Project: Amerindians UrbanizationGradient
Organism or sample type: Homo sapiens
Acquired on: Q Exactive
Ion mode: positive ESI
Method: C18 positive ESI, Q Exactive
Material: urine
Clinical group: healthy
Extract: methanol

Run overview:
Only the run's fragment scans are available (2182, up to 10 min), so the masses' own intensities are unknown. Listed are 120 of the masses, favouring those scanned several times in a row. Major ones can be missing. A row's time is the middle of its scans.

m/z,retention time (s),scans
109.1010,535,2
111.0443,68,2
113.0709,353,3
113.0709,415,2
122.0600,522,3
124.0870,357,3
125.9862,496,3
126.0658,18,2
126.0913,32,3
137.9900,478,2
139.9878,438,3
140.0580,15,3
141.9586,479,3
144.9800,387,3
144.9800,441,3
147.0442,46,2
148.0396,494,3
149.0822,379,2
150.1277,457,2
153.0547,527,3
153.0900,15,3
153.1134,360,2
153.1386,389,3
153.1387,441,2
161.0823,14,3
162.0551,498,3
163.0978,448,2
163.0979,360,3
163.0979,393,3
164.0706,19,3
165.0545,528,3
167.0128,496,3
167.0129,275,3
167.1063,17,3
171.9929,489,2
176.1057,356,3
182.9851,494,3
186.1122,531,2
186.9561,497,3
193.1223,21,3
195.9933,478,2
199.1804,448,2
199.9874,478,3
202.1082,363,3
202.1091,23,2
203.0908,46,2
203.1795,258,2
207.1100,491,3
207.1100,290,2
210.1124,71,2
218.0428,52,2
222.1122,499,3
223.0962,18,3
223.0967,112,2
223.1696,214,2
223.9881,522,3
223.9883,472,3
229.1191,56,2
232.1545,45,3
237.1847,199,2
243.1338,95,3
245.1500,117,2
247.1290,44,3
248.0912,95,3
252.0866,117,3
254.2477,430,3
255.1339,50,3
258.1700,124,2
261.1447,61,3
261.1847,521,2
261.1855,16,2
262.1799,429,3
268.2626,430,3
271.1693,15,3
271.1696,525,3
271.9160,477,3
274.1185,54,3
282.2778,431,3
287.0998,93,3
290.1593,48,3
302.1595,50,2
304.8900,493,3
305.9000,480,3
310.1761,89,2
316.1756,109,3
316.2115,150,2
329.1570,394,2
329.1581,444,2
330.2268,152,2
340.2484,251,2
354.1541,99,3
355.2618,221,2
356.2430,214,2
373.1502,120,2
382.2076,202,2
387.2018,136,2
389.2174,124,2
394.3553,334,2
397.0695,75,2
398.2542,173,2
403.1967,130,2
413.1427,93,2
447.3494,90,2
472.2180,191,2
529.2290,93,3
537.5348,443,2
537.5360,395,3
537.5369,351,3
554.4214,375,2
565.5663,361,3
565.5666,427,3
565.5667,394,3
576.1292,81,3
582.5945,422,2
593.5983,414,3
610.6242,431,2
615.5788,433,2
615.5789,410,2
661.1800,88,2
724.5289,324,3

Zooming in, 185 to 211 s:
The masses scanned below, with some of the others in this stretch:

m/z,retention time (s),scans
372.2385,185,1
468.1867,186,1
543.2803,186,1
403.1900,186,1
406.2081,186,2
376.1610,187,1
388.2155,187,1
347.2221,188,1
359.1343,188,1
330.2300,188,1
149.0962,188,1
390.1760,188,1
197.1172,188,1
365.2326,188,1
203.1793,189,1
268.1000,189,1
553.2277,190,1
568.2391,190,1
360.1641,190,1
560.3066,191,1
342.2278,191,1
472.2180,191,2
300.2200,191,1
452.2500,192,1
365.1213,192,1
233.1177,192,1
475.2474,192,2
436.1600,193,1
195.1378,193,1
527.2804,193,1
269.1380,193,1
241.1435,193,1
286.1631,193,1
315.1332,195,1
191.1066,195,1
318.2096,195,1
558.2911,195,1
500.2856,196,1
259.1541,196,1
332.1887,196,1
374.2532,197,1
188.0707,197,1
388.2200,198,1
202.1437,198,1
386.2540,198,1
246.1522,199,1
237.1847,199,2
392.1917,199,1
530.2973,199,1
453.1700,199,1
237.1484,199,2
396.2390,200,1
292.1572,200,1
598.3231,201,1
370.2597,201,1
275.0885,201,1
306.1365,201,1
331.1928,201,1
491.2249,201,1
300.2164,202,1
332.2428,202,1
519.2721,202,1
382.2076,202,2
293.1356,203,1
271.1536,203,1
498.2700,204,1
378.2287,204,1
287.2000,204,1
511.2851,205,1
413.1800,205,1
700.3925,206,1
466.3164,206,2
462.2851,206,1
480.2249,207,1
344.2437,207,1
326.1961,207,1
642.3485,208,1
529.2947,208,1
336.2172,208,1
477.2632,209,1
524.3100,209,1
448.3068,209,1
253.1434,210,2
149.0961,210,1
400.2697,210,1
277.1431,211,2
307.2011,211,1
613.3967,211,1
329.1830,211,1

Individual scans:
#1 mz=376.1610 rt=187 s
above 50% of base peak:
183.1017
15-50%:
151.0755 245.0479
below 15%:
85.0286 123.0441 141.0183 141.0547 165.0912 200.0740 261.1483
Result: C16H26NO9+; most likely C16H22O9 as [M+NH4]+. No structure assigned.
Peak formulas, by exact mass:
  183.1017 = C10H15O3+
  165.0912 = C10H13O2+
  151.0755 = C9H11O2+
  141.0547 = C7H9O3+
  141.0183 = C6H5O4+
  123.0441 = C7H7O2+
  85.0286 = C4H5O2+

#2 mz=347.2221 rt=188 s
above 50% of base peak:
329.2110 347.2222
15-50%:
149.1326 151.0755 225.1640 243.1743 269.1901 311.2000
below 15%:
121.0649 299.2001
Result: Composition C21H31O4+; not identified further. Likely class: Steroids and steroid derivatives.
Peak formulas, by exact mass:
  347.2222 = precursor
  329.2110 = C21H29O3+ loss of H2O
  311.2000 = C21H27O2+ loss of 2 H2O
  299.2001 = C20H27O2+ loss of CH4O2
  269.1901 = C19H25O+ loss of C2H6O3
  243.1743 = C17H23O+
  225.1640 = C17H21+
  151.0755 = C9H11O2+
  149.1326 = C11H17+
  121.0649 = C8H9O+

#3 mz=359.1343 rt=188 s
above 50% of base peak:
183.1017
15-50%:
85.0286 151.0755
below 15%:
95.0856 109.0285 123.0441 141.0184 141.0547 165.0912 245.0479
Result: Elutes with scan 1, and the two masses fit one molecule, C16H22O9, as [M+NH4]+ there and [M+H]+ here. That would make the ion C16H23O9+.
Peak formulas, by exact mass:
  183.1017 = C10H15O3+
  165.0912 = C10H13O2+
  151.0755 = C9H11O2+
  141.0547 = C7H9O3+
  141.0184 = C6H5O4+
  123.0441 = C7H7O2+
  109.0285 = C6H5O2+
  95.0856 = C7H11+
  85.0286 = C4H5O2+

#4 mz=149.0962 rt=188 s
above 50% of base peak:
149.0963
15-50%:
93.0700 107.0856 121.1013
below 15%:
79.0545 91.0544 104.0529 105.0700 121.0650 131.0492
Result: Composition C10H13O+; not identified further. May be an in-source fragment.
Peak formulas, by exact mass:
  149.0963 = precursor
  121.1013 = C9H13+ loss of CO
  121.0650 = C8H9O+ loss of C2H4
  107.0856 = C8H11+ loss of C2H2O
  105.0700 = C8H9+ loss of C2H4O
  93.0700 = C7H9+ loss of C3H4O
  91.0544 = C7H7+ loss of C3H6O
  79.0545 = C6H7+ loss of C4H6O

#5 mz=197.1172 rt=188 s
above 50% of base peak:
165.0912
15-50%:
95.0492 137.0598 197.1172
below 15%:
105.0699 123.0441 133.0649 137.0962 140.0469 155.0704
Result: C11H17O3+; most likely C11H16O3 as [M+H]+. No structure assigned.
Possible structures for C11H16O3 [M+H]+ (probability):
  0.40 2,6-Dimethoxy-4-propylphenol, CCCc1cc(OC)c(O)c(OC)c1
  0.60 other
Peak formulas, by exact mass:
  197.1172 = precursor
  165.0912 = C10H13O2+ loss of CH4O
  155.0704 = C8H11O3+ loss of C3H6
  140.0469 = C7H8O3+•
  137.0962 = C9H13O+ loss of C2H4O2
  137.0598 = C8H9O2+ loss of C3H8O
  133.0649 = C9H9O+
  123.0441 = C7H7O2+ loss of C4H10O
  105.0699 = C8H9+ loss of C3H8O3
  95.0492 = C6H7O+

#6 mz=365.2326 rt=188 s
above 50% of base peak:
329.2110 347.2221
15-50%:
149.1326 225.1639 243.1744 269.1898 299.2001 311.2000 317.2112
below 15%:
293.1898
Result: Composition C21H33O5+; not identified further. Likely class: Steroids and steroid derivatives.
Peak formulas, by exact mass:
  347.2221 = C21H31O4+ loss of H2O
  329.2110 = C21H29O3+ loss of 2 H2O
  317.2112 = C20H29O3+ loss of CH4O2
  311.2000 = C21H27O2+ loss of 3 H2O
  299.2001 = C20H27O2+
  293.1898 = C21H25O+
  269.1898 = C19H25O+
  243.1744 = C17H23O+
  149.1326 = C11H17+

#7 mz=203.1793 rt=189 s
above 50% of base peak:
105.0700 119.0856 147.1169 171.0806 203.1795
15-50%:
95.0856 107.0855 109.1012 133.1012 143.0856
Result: Composition C15H23+; not identified further.
Peak formulas, by exact mass:
  203.1795 = precursor
  147.1169 = C11H15+ loss of C4H8
  133.1012 = C10H13+ loss of C5H10
  119.0856 = C9H11+ loss of C6H12
  109.1012 = C8H13+ loss of C7H10
  107.0855 = C8H11+ loss of C7H12
  105.0700 = C8H9+ loss of C7H14
  95.0856 = C7H11+

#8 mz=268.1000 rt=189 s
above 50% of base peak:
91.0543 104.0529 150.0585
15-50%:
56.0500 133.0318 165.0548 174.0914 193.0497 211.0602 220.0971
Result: C13H17NO3S, [M+H]+: CSCCC(NC(=O)Cc1ccccc1)C(=O)O or an isomer (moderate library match).
Peak formulas, by exact mass:
  220.0971 = C12H14NO3+ loss of CH4S
  174.0914 = C11H12NO+ loss of C2H6O2S
  150.0585 = C5H12NO2S+
  133.0318 = C5H9O2S+
  104.0529 = C4H10NS+
  91.0543 = C7H7+
  56.0500 = C3H6N+

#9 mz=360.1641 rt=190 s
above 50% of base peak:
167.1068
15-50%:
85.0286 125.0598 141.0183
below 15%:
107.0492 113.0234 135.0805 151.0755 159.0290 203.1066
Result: Tentative composition C16H26NO8+.
Peak formulas, by exact mass:
  203.1066 = C13H15O2+
  167.1068 = C10H15O2+
  159.0290 = C6H7O5+
  151.0755 = C9H11O2+
  141.0183 = C6H5O4+
  135.0805 = C9H11O+
  125.0598 = C7H9O2+
  113.0234 = C5H5O3+
  107.0492 = C7H7O+
  85.0286 = C4H5O2+

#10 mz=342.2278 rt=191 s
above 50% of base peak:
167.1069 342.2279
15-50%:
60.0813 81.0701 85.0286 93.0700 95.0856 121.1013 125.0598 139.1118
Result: Lipid: CAR 11:2;O (C18H31NO5, [M+H]+).
Peak formulas, by exact mass:
  342.2279 = precursor
  167.1069 = C10H15O2+
  139.1118 = C9H15O+
  125.0598 = C7H9O2+
  121.1013 = C9H13+
  95.0856 = C7H11+
  93.0700 = C7H9+
  85.0286 = C4H5O2+
  81.0701 = C6H9+
  60.0813 = C3H10N+

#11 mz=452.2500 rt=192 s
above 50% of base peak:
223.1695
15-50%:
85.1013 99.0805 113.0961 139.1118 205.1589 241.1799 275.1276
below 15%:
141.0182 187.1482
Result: C20H38NO10+; most likely C20H34O10 as [M+NH4]+. No structure assigned.
Peak formulas, by exact mass:
  241.1799 = C14H25O3+
  223.1695 = C14H23O2+
  205.1589 = C14H21O+
  187.1482 = C14H19+
  141.0182 = C6H5O4+
  139.1118 = C9H15O+
  113.0961 = C7H13O+
  99.0805 = C6H11O+
  85.1013 = C6H13+

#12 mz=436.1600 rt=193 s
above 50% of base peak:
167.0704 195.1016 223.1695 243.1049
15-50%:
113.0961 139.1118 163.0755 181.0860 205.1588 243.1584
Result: Tentative composition C21H26NO9+.
Peak formulas, by exact mass:
  243.1049 = C18H13N+•
  205.1588 = C14H21O+
  195.1016 = C11H15O3+
  181.0860 = C10H13O3+
  167.0704 = C9H11O3+
  163.0755 = C10H11O2+
  139.1118 = C9H15O+
  113.0961 = C7H13O+

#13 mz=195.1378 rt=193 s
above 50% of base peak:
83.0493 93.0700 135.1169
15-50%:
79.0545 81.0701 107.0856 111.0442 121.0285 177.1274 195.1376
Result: Composition C12H19O2+; not identified further.
Peak formulas, by exact mass:
  195.1376 = precursor
  177.1274 = C12H17O+ loss of H2O
  135.1169 = C10H15+ loss of C2H4O2
  111.0442 = C6H7O2+ loss of C6H12
  107.0856 = C8H11+ loss of C4H8O2
  93.0700 = C7H9+
  83.0493 = C5H7O+
  81.0701 = C6H9+
  79.0545 = C6H7+

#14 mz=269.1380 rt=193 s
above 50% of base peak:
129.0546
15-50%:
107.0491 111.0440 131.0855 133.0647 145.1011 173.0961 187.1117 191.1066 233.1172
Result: C14H21O5+; most likely C14H20O5 as [M+H]+. No structure assigned.
Peak formulas, by exact mass:
  233.1172 = C14H17O3+ loss of 2 H2O
  191.1066 = C12H15O2+ loss of C2H6O3
  187.1117 = C13H15O+
  173.0961 = C12H13O+
  145.1011 = C11H13+
  133.0647 = C9H9O+
  131.0855 = C10H11+
  129.0546 = C6H9O3+
  111.0440 = C6H7O2+
  107.0491 = C7H7O+

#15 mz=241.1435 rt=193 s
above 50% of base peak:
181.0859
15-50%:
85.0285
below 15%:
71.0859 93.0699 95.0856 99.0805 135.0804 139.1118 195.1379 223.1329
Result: Composition C13H21O4+; not identified further.
Peak formulas, by exact mass:
  223.1329 = C13H19O3+ loss of H2O
  195.1379 = C12H19O2+ loss of CH2O2
  181.0859 = C10H13O3+ loss of C3H8O
  139.1118 = C9H15O+
  135.0804 = C9H11O+
  99.0805 = C6H11O+
  95.0856 = C7H11+
  93.0699 = C7H9+
  85.0285 = C4H5O2+
  71.0859 = C5H11+

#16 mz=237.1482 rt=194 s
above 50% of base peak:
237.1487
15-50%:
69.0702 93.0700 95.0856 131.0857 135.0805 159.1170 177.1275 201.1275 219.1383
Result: Composition C14H21O3+; not identified further.
Peak formulas, by exact mass:
  237.1487 = precursor
  219.1383 = C14H19O2+ loss of H2O
  201.1275 = C14H17O+ loss of 2 H2O
  177.1275 = C12H17O+ loss of C2H4O2
  159.1170 = C12H15+ loss of C2H6O3
  135.0805 = C9H11O+
  131.0857 = C10H11+
  95.0856 = C7H11+
  93.0700 = C7H9+
  69.0702 = C5H9+

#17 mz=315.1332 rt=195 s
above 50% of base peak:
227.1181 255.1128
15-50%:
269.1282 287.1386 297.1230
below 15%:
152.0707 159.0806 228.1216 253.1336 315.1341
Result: C17H19N2O4+; most likely C17H18N2O4 as [M+H]+. No structure assigned.
Possible structures for C17H18N2O4 [M+H]+ (probability):
  0.27 C=CC1=C(C)C(=O)NC1=Cc1[nH]c(C=O)c(CCC(=O)O)c1C
  0.06 C=CC1=C(C)C(=Cc2[nH]c(C=O)c(CCC(=O)O)c2C)NC1=O
  0.67 other
Peak formulas, by exact mass:
  315.1341 = precursor
  297.1230 = C17H17N2O3+ loss of H2O
  287.1386 = C16H19N2O3+ loss of CO
  269.1282 = C16H17N2O2+ loss of CH2O2
  255.1128 = C15H15N2O2+ loss of C2H4O2
  253.1336 = C16H17N2O+ loss of CH2O3
  227.1181 = C14H15N2O+ loss of C3H4O3
  159.0806 = C11H11O+
  152.0707 = C8H10NO2+

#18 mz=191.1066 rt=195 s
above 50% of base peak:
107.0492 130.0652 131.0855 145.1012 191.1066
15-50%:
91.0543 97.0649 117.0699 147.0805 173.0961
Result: Composition C12H15O2+; not identified further.
Peak formulas, by exact mass:
  191.1066 = precursor
  173.0961 = C12H13O+ loss of H2O
  147.0805 = C10H11O+ loss of C2H4O
  145.1012 = C11H13+ loss of CH2O2
  131.0855 = C10H11+ loss of C2H4O2
  117.0699 = C9H9+ loss of C3H6O2
  107.0492 = C7H7O+ loss of C5H8O
  97.0649 = C6H9O+ loss of C6H6O
  91.0543 = C7H7+

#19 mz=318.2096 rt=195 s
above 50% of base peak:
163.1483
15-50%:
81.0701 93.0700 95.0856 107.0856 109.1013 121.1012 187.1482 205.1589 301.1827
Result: C16H32NO3S+; most likely C16H28O3S as [M+NH4]+. No structure assigned.
Peak formulas, by exact mass:
  301.1827 = C16H29O3S+ loss of NH3
  205.1589 = C14H21O+
  187.1482 = C14H19+
  163.1483 = C12H19+
  121.1012 = C9H13+
  109.1013 = C8H13+
  107.0856 = C8H11+
  95.0856 = C7H11+
  93.0700 = C7H9+
  81.0701 = C6H9+

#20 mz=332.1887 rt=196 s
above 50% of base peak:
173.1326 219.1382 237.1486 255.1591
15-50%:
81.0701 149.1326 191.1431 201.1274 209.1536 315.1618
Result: Composition C16H30NO4S+; not identified further.
Peak formulas, by exact mass:
  315.1618 = C16H27O4S+ loss of NH3
  255.1591 = C14H23O4+ loss of C2H7NS
  237.1486 = C14H21O3+
  219.1382 = C14H19O2+
  209.1536 = C13H21O2+
  201.1274 = C14H17O+
  191.1431 = C13H19O+
  173.1326 = C13H17+
  149.1326 = C11H17+
  81.0701 = C6H9+

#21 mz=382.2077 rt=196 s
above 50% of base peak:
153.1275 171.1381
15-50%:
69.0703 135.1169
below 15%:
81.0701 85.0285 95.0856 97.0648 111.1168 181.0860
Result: C16H32NO9+; most likely C16H28O9 as [M+NH4]+. No structure assigned.
Peak formulas, by exact mass:
  181.0860 = C10H13O3+
  171.1381 = C10H19O2+
  153.1275 = C10H17O+
  135.1169 = C10H15+
  111.1168 = C8H15+
  97.0648 = C6H9O+
  95.0856 = C7H11+
  85.0285 = C4H5O2+
  81.0701 = C6H9+
  69.0703 = C5H9+

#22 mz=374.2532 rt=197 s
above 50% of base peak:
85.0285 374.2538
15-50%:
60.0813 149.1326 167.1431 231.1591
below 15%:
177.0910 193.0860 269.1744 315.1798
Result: [M+H]+ of CAR 12:1;O2, C19H35NO6 (rule-based lipid annotation).
Peak formulas, by exact mass:
  374.2538 = precursor
  315.1798 = C16H27O6+ loss of C3H9N
  269.1744 = C15H25O4+
  231.1591 = C12H23O4+
  193.0860 = C11H13O3+
  177.0910 = C11H13O2+
  167.1431 = C11H19O+
  149.1326 = C11H17+
  85.0285 = C4H5O2+
  60.0813 = C3H10N+

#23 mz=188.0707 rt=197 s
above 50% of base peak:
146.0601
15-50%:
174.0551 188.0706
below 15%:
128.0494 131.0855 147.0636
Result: Composition C11H10NO2+; not identified further.
Peak formulas, by exact mass:
  188.0706 = precursor
  174.0551 = C10H8NO2+ loss of CH2
  146.0601 = C9H8NO+ loss of C2H2O

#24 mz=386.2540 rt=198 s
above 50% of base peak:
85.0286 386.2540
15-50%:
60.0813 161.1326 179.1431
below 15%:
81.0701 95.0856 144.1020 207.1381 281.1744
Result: [M+H]+ of CAR 13:2;O2, C20H35NO6 (rule-based lipid annotation).
Peak formulas, by exact mass:
  386.2540 = precursor
  281.1744 = C16H25O4+
  207.1381 = C13H19O2+
  179.1431 = C12H19O+
  161.1326 = C12H17+
  144.1020 = C7H14NO2+
  95.0856 = C7H11+
  85.0286 = C4H5O2+
  81.0701 = C6H9+
  60.0813 = C3H10N+

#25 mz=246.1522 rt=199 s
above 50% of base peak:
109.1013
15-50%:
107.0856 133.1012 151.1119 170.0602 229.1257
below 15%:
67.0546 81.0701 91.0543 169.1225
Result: Composition C12H24NO2S+; not identified further.
Peak formulas, by exact mass:
  229.1257 = C12H21O2S+ loss of NH3
  169.1225 = C10H17O2+ loss of C2H7NS
  151.1119 = C10H15O+
  133.1012 = C10H13+
  109.1013 = C8H13+
  107.0856 = C8H11+
  91.0543 = C7H7+
  81.0701 = C6H9+
  67.0546 = C5H7+

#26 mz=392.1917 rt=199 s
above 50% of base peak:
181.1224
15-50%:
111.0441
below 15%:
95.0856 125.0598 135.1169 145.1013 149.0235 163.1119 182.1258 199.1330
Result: C17H30NO9+; most likely C17H26O9 as [M+NH4]+. No structure assigned.
Peak formulas, by exact mass:
  199.1330 = C11H19O3+
  181.1224 = C11H17O2+
  163.1119 = C11H15O+
  149.0235 = C8H5O3+
  145.1013 = C11H13+
  135.1169 = C10H15+
  125.0598 = C7H9O2+
  111.0441 = C6H7O2+
  95.0856 = C7H11+

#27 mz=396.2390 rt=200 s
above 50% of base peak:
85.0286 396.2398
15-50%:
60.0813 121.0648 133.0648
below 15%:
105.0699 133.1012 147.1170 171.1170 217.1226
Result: [M+H]+ of CAR 14:4;O2, C21H33NO6 (rule-based lipid annotation).
Peak formulas, by exact mass:
  396.2398 = precursor
  217.1226 = C14H17O2+
  171.1170 = C13H15+
  147.1170 = C11H15+
  133.1012 = C10H13+
  133.0648 = C9H9O+
  121.0648 = C8H9O+
  105.0699 = C8H9+
  85.0286 = C4H5O2+
  60.0813 = C3H10N+

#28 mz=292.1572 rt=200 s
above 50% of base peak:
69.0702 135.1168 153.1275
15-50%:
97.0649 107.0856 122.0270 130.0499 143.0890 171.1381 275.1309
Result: C13H26NO4S+; most likely C13H25NO4S as [M+H]+. No structure assigned. Likely class: Carboxylic acids and derivatives.
Possible structures for C13H25NO4S [M+H]+ (probability):
  0.17 CCCCCCCC(CC(=O)O)SCC(N)C(=O)O (in silico)
  0.83 other
Peak formulas, by exact mass:
  275.1309 = C13H23O4S+ loss of NH3
  171.1381 = C10H19O2+
  153.1275 = C10H17O+
  143.0890 = C8H15S+
  135.1168 = C10H15+
  130.0499 = C5H8NO3+
  122.0270 = C3H8NO2S+
  107.0856 = C8H11+
  97.0649 = C6H9O+
  69.0702 = C5H9+

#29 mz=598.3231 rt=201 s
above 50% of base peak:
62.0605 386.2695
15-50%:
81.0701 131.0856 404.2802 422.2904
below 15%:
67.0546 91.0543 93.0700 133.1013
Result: Precursor loses C6H8O6 to 422.2904. Formula candidates: C30H48NO11+ 0.51. If C30H48NO11+: fragment formulas: 422.2904 C24H40NO5+, 404.2802 C24H38NO4+, 386.2695 C24H36NO3+, 133.1013 C10H13+, 131.0856 C10H11+, 93.0700 C7H9+, 91.0543 C7H7+, 81.0701 C6H9+, 67.0546 C5H7+.

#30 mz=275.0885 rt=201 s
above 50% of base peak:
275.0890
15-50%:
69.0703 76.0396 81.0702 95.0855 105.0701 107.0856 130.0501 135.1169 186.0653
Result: C13H16NaO5+; most likely C13H16O5 as [M+Na]+. No structure assigned.
Possible structures for C13H16O5 [M+Na]+ (probability):
  0.13 (2-methoxy-4-prop-2-enylphenyl) 2,3-dihydroxypropanoate, C=CCc1ccc(OC(=O)C(O)CO)c(OC)c1
  0.87 other
Peak formulas, by exact mass:
  275.0890 = precursor
  186.0653 = C10H11NaO2+•
  135.1169 = C10H15+
  107.0856 = C8H11+
  105.0701 = C8H9+
  95.0855 = C7H11+
  81.0702 = C6H9+
  69.0703 = C5H9+

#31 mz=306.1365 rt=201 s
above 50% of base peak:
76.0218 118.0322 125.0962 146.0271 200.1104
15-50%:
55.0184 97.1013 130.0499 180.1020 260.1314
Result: C13H24NO5S+; most likely C13H23NO5S as [M+H]+. No structure assigned. Likely class: Carboxylic acids and derivatives.
Peak formulas, by exact mass:
  260.1314 = C12H22NO3S+ loss of CH2O2
  200.1104 = C10H18NOS+
  180.1020 = C10H14NO2+
  146.0271 = C5H8NO2S+
  130.0499 = C5H8NO3+
  125.0962 = C8H13O+
  118.0322 = C4H8NOS+
  97.1013 = C7H13+
  76.0218 = C2H6NS+
  55.0184 = C3H3O+

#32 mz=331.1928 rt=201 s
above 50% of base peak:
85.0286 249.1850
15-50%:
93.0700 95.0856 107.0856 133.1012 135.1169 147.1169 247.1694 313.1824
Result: Precursor loses H2O to 313.1824. Fragments with one fitting formula: 147.1169 C11H15+, 135.1169 C10H15+, 133.1012 C10H13+, 107.0856 C8H11+, 95.0856 C7H11+, 93.0700 C7H9+, 85.0286 C4H5O2+.

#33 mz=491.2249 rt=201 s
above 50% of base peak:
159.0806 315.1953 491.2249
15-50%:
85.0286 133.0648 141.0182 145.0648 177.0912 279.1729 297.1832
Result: Fragments with one fitting formula: 85.0286 C4H5O2+. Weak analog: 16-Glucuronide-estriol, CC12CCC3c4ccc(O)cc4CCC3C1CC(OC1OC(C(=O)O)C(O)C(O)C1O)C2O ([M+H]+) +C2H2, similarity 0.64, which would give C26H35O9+.

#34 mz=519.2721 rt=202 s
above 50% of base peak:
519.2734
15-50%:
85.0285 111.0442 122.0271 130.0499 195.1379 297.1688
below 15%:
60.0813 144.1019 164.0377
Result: Fragments with one fitting formula: 130.0499 C5H8NO3+, 85.0285 C4H5O2+, 60.0813 C3H10N+. Commonly read as 85.0285 (the acylcarnitine marker), though other structures fit.

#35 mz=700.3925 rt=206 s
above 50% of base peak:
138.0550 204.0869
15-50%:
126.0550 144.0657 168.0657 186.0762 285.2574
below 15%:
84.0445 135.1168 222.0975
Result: Composition C35H58NO13+; not identified further. Likely class: Steroids and steroid derivatives.
Peak formulas, by exact mass:
  285.2574 = C21H33+
  222.0975 = C8H16NO6+
  204.0869 = C8H14NO5+
  186.0762 = C8H12NO4+
  168.0657 = C8H10NO3+
  144.0657 = C6H10NO3+
  138.0550 = C7H8NO2+
  135.1168 = C10H15+
  126.0550 = C6H8NO2+
  84.0445 = C4H6NO+

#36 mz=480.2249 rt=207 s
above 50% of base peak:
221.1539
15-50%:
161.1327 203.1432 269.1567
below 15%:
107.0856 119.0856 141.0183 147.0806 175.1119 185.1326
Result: Tentative composition C24H34NO9+. This scan alone may not settle the call.
Peak formulas, by exact mass:
  221.1539 = C14H21O2+
  203.1432 = C14H19O+
  185.1326 = C14H17+
  175.1119 = C12H15O+
  161.1327 = C12H17+
  147.0806 = C10H11O+
  141.0183 = C6H5O4+
  119.0856 = C9H11+
  107.0856 = C8H11+

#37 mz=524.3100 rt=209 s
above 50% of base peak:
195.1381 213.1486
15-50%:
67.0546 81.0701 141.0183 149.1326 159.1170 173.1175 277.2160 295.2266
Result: C24H46NO11+; most likely C24H42O11 as [M+NH4]+. No structure assigned. Likely class: Fatty Acyls.
Peak formulas, by exact mass:
  295.2266 = C18H31O3+
  277.2160 = C18H29O2+
  213.1486 = C12H21O3+
  195.1381 = C12H19O2+
  173.1175 = C9H17O3+
  159.1170 = C12H15+
  149.1326 = C11H17+
  141.0183 = C6H5O4+
  81.0701 = C6H9+
  67.0546 = C5H7+

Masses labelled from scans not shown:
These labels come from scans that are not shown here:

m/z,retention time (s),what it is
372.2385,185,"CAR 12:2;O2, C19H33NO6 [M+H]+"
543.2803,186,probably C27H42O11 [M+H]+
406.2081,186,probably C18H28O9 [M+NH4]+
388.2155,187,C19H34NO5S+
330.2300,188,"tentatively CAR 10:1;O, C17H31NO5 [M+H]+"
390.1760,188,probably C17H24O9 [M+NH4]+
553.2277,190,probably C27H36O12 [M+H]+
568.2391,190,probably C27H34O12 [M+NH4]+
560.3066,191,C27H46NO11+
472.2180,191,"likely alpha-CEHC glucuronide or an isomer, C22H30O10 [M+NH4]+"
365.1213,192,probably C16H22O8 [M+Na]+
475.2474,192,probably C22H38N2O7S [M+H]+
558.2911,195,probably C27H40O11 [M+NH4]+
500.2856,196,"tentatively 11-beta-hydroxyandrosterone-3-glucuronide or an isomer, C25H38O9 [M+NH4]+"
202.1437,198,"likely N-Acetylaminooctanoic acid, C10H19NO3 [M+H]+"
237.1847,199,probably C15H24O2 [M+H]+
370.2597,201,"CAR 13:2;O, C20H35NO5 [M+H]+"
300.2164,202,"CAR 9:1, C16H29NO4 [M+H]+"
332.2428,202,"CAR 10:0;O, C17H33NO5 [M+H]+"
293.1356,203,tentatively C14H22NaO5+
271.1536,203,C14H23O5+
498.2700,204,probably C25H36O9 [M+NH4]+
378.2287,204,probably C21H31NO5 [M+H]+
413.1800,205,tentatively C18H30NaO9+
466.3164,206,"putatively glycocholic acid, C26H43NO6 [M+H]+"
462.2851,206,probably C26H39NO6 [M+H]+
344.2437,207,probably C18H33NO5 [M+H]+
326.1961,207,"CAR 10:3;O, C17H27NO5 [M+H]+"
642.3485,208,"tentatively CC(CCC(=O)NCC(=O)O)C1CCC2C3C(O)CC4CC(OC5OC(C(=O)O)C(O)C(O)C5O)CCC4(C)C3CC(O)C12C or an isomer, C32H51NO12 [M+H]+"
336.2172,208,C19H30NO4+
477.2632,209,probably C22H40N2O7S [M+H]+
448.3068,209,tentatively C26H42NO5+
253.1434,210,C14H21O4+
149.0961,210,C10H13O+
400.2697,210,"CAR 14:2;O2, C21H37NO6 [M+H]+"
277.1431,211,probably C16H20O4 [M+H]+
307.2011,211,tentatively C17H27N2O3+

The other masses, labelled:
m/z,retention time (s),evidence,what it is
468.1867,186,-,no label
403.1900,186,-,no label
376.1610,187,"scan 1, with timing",probably [M+NH4]+ of the molecule that gives 359.1343 (C16H22O9)
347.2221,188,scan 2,C21H31O4+
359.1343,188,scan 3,probably C16H22O9 [M+H]+
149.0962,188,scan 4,C10H13O+
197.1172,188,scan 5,probably C11H16O3 [M+H]+
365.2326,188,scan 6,C21H33O5+
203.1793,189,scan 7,C15H23+
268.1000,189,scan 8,"tentatively CSCCC(NC(=O)Cc1ccccc1)C(=O)O or an isomer, C13H17NO3S [M+H]+"
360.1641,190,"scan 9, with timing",probably [M+NH4]+ of the molecule that gives 365.1213 (C16H22O8)
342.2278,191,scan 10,"CAR 11:2;O, C18H31NO5 [M+H]+"
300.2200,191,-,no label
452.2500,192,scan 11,probably C20H34O10 [M+NH4]+
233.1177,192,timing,probably [M+H-2H2O]+ of the molecule that gives 269.1380 (C14H20O5)
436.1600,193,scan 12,tentatively C21H26NO9+
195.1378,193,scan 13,C12H19O2+
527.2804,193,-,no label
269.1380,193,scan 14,probably C14H20O5 [M+H]+
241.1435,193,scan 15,C13H21O4+
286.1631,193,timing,probably [M+NH4]+ of the molecule that gives 269.1380 (C14H20O5)
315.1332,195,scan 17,probably C17H18N2O4 [M+H]+
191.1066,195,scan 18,C12H15O2+
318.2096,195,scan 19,probably C16H28O3S [M+NH4]+
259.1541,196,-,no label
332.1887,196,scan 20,C16H30NO4S+
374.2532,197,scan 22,"CAR 12:1;O2, C19H35NO6 [M+H]+"
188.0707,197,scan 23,C11H10NO2+
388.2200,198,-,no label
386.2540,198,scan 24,"CAR 13:2;O2, C20H35NO6 [M+H]+"
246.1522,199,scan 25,C12H24NO2S+
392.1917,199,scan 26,probably C17H26O9 [M+NH4]+
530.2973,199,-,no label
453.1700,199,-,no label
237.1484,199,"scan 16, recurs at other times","C14H21O3+ (perhaps background, or a peak's tail)"
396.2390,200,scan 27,"CAR 14:4;O2, C21H33NO6 [M+H]+"
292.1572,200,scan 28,probably C13H25NO4S [M+H]+
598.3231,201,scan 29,no label
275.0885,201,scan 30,probably C13H16O5 [M+Na]+
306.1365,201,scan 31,probably C13H23NO5S [M+H]+
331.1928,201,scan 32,no label
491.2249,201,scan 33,no label
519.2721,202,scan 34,no label
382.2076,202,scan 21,probably C16H28O9 [M+NH4]+
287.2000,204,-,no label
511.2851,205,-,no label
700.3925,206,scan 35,C35H58NO13+
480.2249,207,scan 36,tentatively C24H34NO9+
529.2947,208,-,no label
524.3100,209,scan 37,probably C24H42O11 [M+NH4]+
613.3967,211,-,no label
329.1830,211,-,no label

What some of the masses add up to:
- At 188 s, 2 masses probably come from one molecule, C16H22O9: 359.1343 [M+H]+ and 376.1610 [M+NH4]+.
- At 192 s, 2 masses probably come from one molecule, C16H22O8: 365.1213 [M+Na]+ and 360.1641 [M+NH4]+.
- At 193 s, 3 masses probably come from one molecule, C14H20O5: 269.1380 [M+H]+, 286.1631 [M+NH4]+ and 233.1177 [M+H-2H2O]+.